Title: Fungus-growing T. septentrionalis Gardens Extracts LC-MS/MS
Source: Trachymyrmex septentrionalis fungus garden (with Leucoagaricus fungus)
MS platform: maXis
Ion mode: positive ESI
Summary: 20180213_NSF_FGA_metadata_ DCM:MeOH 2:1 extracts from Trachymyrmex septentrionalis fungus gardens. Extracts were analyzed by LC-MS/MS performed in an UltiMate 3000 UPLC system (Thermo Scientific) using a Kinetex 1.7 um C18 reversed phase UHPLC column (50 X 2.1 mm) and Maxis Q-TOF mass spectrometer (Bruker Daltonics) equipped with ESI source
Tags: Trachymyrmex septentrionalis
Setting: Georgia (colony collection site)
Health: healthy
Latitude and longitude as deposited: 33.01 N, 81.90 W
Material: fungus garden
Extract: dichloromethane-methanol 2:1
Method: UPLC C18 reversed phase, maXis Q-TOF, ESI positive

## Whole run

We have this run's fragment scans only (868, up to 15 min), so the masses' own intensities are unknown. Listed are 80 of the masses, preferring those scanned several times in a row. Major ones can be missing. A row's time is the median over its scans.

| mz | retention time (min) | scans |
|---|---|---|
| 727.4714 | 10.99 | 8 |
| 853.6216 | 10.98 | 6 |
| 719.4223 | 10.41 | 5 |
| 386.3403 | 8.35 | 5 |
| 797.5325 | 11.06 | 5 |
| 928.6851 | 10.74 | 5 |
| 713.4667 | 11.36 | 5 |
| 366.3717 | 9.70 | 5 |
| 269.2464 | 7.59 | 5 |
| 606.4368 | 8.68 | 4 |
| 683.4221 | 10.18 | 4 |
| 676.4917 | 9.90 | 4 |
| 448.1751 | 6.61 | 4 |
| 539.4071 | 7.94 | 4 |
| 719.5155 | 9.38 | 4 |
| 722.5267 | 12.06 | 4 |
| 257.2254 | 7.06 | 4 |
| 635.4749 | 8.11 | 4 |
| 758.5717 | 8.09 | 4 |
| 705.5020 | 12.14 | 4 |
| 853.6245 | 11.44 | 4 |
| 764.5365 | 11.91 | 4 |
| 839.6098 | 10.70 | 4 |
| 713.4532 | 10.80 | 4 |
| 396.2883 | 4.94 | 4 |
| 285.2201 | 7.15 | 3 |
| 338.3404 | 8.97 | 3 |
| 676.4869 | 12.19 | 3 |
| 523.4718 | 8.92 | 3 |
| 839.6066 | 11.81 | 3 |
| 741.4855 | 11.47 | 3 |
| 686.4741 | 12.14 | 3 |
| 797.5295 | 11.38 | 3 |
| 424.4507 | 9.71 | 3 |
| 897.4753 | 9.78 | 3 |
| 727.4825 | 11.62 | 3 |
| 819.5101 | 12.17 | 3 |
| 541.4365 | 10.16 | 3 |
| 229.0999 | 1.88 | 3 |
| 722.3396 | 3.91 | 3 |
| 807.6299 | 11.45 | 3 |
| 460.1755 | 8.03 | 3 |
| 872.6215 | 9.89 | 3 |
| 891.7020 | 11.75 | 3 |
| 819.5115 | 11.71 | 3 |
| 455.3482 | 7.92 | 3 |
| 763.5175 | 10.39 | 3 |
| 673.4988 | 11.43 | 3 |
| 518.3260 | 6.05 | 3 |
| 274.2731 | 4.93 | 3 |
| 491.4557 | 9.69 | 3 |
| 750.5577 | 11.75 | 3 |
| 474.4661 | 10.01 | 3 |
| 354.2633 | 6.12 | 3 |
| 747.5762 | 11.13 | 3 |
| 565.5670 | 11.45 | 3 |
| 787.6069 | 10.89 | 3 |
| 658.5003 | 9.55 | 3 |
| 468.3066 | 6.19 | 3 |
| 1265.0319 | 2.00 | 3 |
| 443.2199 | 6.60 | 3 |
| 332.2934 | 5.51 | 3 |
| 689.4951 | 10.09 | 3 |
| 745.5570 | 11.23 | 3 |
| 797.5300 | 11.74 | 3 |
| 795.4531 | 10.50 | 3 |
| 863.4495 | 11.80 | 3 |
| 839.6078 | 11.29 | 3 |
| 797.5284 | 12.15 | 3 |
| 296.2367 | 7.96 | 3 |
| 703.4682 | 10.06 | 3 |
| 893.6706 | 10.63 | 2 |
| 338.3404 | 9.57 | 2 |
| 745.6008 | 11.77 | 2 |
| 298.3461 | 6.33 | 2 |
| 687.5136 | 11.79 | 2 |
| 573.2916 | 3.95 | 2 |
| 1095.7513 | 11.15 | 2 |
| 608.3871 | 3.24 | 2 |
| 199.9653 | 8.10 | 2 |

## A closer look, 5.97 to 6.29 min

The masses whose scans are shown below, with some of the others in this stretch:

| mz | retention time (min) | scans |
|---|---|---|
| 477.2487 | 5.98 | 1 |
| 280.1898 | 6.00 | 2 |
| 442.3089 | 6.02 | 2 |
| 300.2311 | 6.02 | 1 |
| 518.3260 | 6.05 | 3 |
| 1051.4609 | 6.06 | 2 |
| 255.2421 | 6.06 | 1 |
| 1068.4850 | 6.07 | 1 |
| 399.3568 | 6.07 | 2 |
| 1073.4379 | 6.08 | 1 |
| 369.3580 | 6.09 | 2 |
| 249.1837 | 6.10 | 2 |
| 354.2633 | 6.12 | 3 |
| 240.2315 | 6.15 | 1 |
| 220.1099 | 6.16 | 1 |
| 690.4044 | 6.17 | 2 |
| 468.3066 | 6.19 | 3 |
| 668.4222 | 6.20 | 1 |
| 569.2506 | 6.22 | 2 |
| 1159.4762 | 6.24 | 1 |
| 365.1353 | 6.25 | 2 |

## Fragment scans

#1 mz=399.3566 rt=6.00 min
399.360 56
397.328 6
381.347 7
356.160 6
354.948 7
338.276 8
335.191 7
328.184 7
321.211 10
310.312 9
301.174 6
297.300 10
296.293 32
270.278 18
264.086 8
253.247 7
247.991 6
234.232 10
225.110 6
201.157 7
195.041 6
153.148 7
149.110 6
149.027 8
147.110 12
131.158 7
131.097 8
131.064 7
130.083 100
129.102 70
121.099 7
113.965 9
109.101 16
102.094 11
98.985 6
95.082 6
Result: Ion C23H47N2O3+, likely [M+H]+ of C23H46N2O3; structure open.

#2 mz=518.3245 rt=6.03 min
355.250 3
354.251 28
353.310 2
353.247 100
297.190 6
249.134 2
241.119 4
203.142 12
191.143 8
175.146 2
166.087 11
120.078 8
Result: Likely the lipid LPC 16:0 (C24H50NO7P, [M+Na]+). A better scan would help confirm this. (p = 0.78).
Peak assignments: m/z 120.078 C6H11NNa+ | m/z 166.087 C9H12NO2+ | m/z 191.143 C13H19O+

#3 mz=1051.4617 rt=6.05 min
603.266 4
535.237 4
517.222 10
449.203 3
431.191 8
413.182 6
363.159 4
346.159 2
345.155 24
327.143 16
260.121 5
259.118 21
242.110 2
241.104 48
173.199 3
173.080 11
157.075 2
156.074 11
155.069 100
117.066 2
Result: Ion C48H75O25+, likely [M+H]+ of C48H74O25; structure open. (p = 0.79). Class: Carboxylic acids and derivatives.
Ranked candidates for C48H74O25 [M+H]+: 17% CC(O)CC(=O)OC(C)CC(=O)OC(C)CC(=O)OC(C)CC(=O)OC(C)CC(=O)OC(C)CC(=O)OC(C)CC(=O)OC(C)CC(=O)OC(C)CC(=O)OC(C)CC(=O)OC(C)CC(=O)OC(C)CC(=O)O (in silico) | 83% none of these
Peak assignments: m/z 155.069 C8H11O3+ | m/z 173.080 C8H13O4+ | m/z 259.118 C12H19O6+ | m/z 327.143 C16H23O7+ | m/z 345.155 C16H25O8+ | m/z 413.182 C20H29O9+ | m/z 431.191 C20H31O10+ | m/z 517.222 C31H33O7+

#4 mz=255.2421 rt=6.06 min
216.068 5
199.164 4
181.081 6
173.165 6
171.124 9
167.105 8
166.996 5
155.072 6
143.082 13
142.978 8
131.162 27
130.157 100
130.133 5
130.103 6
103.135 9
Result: Ion formula probably C15H31N2O+. A better scan would help confirm this. Much of the strong signal is not assigned to this ion.

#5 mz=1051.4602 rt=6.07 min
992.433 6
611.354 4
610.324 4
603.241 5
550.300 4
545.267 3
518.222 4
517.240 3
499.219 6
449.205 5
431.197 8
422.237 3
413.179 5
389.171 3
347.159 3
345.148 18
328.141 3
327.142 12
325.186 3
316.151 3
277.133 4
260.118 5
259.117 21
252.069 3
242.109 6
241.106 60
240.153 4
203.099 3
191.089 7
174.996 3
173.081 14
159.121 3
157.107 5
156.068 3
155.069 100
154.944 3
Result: Ion C48H75O25+, likely [M+H]+ of C48H74O25; structure open. (p = 0.78).
Ranked candidates for C48H74O25 [M+H]+: 17% CC(O)CC(=O)OC(C)CC(=O)OC(C)CC(=O)OC(C)CC(=O)OC(C)CC(=O)OC(C)CC(=O)OC(C)CC(=O)OC(C)CC(=O)OC(C)CC(=O)OC(C)CC(=O)OC(C)CC(=O)OC(C)CC(=O)O (in silico) | 83% none of these
Peak assignments: m/z 173.081 C8H13O4+ | m/z 241.106 C12H17O5+ | m/z 259.117 C12H19O6+ | m/z 327.142 C16H23O7+ | m/z 345.148 C23H21O3+ | m/z 413.179 C20H29O9+ | m/z 449.205 C20H33O11+ | m/z 499.219 C24H35O11+ | m/z 603.241 C31H39O12+

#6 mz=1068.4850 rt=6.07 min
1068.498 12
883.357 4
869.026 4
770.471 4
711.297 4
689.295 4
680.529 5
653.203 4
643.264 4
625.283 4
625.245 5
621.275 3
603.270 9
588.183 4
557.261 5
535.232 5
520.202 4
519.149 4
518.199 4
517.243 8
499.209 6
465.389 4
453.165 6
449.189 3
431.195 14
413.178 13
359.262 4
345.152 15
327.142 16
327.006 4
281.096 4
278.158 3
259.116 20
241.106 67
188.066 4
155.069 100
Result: Elutes with scan 3, and the two masses fit one molecule, C48H74O25, as [M+H]+ there and [M+NH4]+ here. The ion is then C48H78NO25+.
Peak assignments: m/z 241.106 C12H17O5+ | m/z 259.116 C12H19O6+ | m/z 281.096 C21H13O+ | m/z 327.142 C16H23O7+ | m/z 431.195 C23H29NO7+• | m/z 453.165 C36H21+ | m/z 517.243 C28H37O9+ | m/z 625.245 C30H41O14+ | m/z 1068.498 C48H78NO25+ (precursor)

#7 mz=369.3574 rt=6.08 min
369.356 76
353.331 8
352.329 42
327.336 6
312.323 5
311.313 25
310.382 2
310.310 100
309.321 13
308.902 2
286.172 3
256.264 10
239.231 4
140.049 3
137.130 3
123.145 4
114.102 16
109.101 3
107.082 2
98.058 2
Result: Ion C21H45N4O+, likely [M+H]+ of C21H44N4O; structure open. A better scan would help confirm this. (p = 0.77).
Ranked candidates for C21H44N4O [M+H]+: 15% N-[4-(diaminomethylideneamino)butyl]hexadecanamide, CCCCCCCCCCCCCCCC(=O)NCCCCN=C(N)N | 85% none of these
Peak assignments: m/z 114.102 C5H12N3+ | m/z 256.264 C16H34NO+ (C5H11N3 lost) | m/z 310.310 C20H40NO+ (CH5N3 lost) | m/z 327.336 C20H43N2O+ (CH2N2 lost) | m/z 369.356 C21H45N4O+ (precursor)

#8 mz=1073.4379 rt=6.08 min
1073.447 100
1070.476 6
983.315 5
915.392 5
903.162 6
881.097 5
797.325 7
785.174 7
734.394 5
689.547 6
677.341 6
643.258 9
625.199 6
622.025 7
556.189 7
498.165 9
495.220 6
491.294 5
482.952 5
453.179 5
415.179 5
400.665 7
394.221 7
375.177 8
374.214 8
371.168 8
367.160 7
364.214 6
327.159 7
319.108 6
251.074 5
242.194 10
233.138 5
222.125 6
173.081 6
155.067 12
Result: Elutes with scan 3, and the two masses fit one molecule, C48H74O25, as [M+H]+ there and [M+Na]+ here. That would make the ion C48H74NaO25+.
Peak assignments: m/z 155.067 C6H12NaO3+ | m/z 173.081 C8H13O4+ | m/z 233.138 C11H21O5+ | m/z 251.074 C7H16NaO8+ | m/z 415.179 C16H31O12+ | m/z 785.174 C31H38NaO22+ | m/z 915.392 C43H63O21+ (C5H11NaO4 lost) | m/z 1073.447 C48H74NaO25+ (precursor)

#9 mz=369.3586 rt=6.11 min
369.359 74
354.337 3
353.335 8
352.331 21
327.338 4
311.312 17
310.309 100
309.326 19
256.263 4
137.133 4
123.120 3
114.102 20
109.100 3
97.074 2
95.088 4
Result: Ion formula C21H45N4O+; adduct and structure open. (p = 1.00). Class: Carboximidic acids and derivatives.
Peak assignments: m/z 114.102 C5H12N3+ | m/z 309.326 C20H41N2+ (CH4N2O lost) | m/z 327.338 C20H43N2O+ (CH2N2 lost) | m/z 352.331 C21H42N3O+ (NH3 lost) | m/z 369.359 C21H45N4O+ (precursor)

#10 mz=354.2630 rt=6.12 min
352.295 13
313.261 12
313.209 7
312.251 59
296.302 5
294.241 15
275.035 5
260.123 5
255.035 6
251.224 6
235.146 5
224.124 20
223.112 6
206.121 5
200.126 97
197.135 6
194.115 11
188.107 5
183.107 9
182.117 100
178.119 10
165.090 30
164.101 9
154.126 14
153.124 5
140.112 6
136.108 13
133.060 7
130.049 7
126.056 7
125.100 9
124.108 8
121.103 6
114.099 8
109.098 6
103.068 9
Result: Ion formula C20H36NO4+; adduct and structure open. A better scan would help confirm this.

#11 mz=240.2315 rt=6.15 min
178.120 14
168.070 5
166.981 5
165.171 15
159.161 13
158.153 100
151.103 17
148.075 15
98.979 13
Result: Ion C15H30NO+, likely [M+H]+ of C15H29NO; structure open. (p = 0.86).
Peak assignments: m/z 158.153 C9H20NO+ (C6H10 lost)

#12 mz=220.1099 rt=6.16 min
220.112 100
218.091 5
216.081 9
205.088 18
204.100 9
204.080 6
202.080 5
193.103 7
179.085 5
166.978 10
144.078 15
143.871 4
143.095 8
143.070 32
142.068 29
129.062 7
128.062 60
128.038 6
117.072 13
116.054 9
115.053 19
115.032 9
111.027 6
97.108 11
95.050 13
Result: Ion formula C16H14N+; adduct and structure open. A better scan would help confirm this.

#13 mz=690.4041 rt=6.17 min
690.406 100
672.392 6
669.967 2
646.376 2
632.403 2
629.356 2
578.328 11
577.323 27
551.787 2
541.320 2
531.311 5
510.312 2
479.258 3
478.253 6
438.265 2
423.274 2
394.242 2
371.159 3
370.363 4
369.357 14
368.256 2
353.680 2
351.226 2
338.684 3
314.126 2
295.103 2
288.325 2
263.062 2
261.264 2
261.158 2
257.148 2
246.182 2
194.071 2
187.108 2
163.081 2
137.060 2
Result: Ion formula probably C33H57N5NaO9+. This ion alone may not settle the call. (p = 0.73).
Peak assignments: m/z 137.060 C8H9O2+ | m/z 187.108 C8H15N2O3+ | m/z 194.071 C12H8N3+ | m/z 261.264 C13H33N4O+ | m/z 369.357 C21H45N4O+ | m/z 438.265 C25H37NNaO4+ | m/z 629.356 C31H50N4NaO8+ (C2H7NO lost) | m/z 646.376 C31H53N5NaO8+ (C2H4O lost) | m/z 672.392 C33H55N5NaO8+ (H2O lost) | m/z 690.406 C33H57N5NaO9+ (precursor)

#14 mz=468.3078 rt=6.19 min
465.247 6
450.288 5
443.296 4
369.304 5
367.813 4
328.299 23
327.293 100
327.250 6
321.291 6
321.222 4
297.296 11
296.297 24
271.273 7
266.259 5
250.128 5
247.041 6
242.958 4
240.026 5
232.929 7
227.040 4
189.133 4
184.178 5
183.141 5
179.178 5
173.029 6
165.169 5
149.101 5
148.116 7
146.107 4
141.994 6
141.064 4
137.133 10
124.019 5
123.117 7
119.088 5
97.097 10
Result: [M+H]+ of LPE 17:0, C22H46NO7P (rule-based lipid annotation).
Peak assignments: m/z 123.117 C9H15+ | m/z 137.133 C10H17+ | m/z 179.178 C13H23+ | m/z 296.297 C19H38NO+ (C3H9O6P lost)

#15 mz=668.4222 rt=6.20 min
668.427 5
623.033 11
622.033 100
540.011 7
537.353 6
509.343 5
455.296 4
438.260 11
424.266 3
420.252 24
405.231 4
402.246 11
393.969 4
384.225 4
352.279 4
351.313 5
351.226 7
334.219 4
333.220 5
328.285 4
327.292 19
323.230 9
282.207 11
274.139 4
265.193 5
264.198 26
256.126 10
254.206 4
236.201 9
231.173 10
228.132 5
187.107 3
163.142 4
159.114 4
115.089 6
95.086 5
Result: Ion formula probably C33H58N5O9+. (p = 0.58).
Ranked candidates for C33H57N5O9 [M+H]+: 29% Stephensiolide F, CCCCCCC=CCCCC(=O)NC1C(=O)NC(CO)C(=O)NC(CO)C(=O)NC(C(C)C)C(=O)NC(C(C)CC)C(=O)OC1C | 71% none of these
Peak assignments: m/z 95.086 C7H11+ | m/z 228.132 C5H18N5O5+ | m/z 236.201 C15H26NO+ | m/z 256.126 C6H18N5O6+ | m/z 264.198 C16H26NO2+ | m/z 274.139 C11H20N3O5+ | m/z 282.207 C16H28NO3+ | m/z 323.230 C13H31N4O5+ | m/z 334.219 C23H28NO+ | m/z 351.313 C20H39N4O+ | m/z 420.252 C22H34N3O5+ | m/z 438.260 C22H36N3O6+ | m/z 509.343 C24H49N2O9+ (C9H9N3 lost) | m/z 668.427 C33H58N5O9+ (precursor)

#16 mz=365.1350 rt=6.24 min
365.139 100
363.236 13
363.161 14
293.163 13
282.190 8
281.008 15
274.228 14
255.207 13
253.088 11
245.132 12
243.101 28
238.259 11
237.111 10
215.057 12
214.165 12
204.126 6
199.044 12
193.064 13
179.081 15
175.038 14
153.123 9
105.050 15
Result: Ion formula C20H22NaO5+; adduct and structure open. This ion alone may not settle the call.

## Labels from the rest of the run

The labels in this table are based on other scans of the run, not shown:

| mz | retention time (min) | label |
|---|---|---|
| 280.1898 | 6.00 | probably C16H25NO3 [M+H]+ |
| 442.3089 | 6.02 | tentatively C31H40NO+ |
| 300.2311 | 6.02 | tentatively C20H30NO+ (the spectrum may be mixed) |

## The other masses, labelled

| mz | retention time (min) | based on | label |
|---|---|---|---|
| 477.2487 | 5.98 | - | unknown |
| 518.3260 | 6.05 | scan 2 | likely LPC 16:0, C24H50NO7P [M+Na]+ |
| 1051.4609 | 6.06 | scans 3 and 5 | probably C48H74O25 [M+H]+ |
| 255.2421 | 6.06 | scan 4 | tentatively C15H31N2O+ (the spectrum may be mixed) |
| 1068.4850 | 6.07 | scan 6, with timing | probably [M+NH4]+ of the molecule that gives 1051.4609 (C48H74O25) |
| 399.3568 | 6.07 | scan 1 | probably C23H46N2O3 [M+H]+ |
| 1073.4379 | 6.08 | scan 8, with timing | probably [M+Na]+ of the molecule that gives 1051.4609 (C48H74O25) |
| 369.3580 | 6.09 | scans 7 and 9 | probably C21H44N4O [M+H]+ |
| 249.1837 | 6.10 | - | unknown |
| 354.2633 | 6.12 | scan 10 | probably C20H36NO4+ |
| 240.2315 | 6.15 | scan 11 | probably C15H29NO [M+H]+ |
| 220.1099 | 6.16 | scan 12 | probably C16H14N+ |
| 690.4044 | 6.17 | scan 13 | tentatively C33H57N5NaO9+ |
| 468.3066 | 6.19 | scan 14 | LPE 17:0, C22H46NO7P [M+H]+ |
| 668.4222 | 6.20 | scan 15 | tentatively C33H58N5O9+ |
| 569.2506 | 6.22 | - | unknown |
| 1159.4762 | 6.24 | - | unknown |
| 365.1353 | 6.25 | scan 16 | probably C20H22NaO5+ |

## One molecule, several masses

- At 6.06 min, 3 masses probably come from one molecule, C48H74O25: 1051.4609 [M+H]+, 1073.4379 [M+Na]+ and 1068.4850 [M+NH4]+.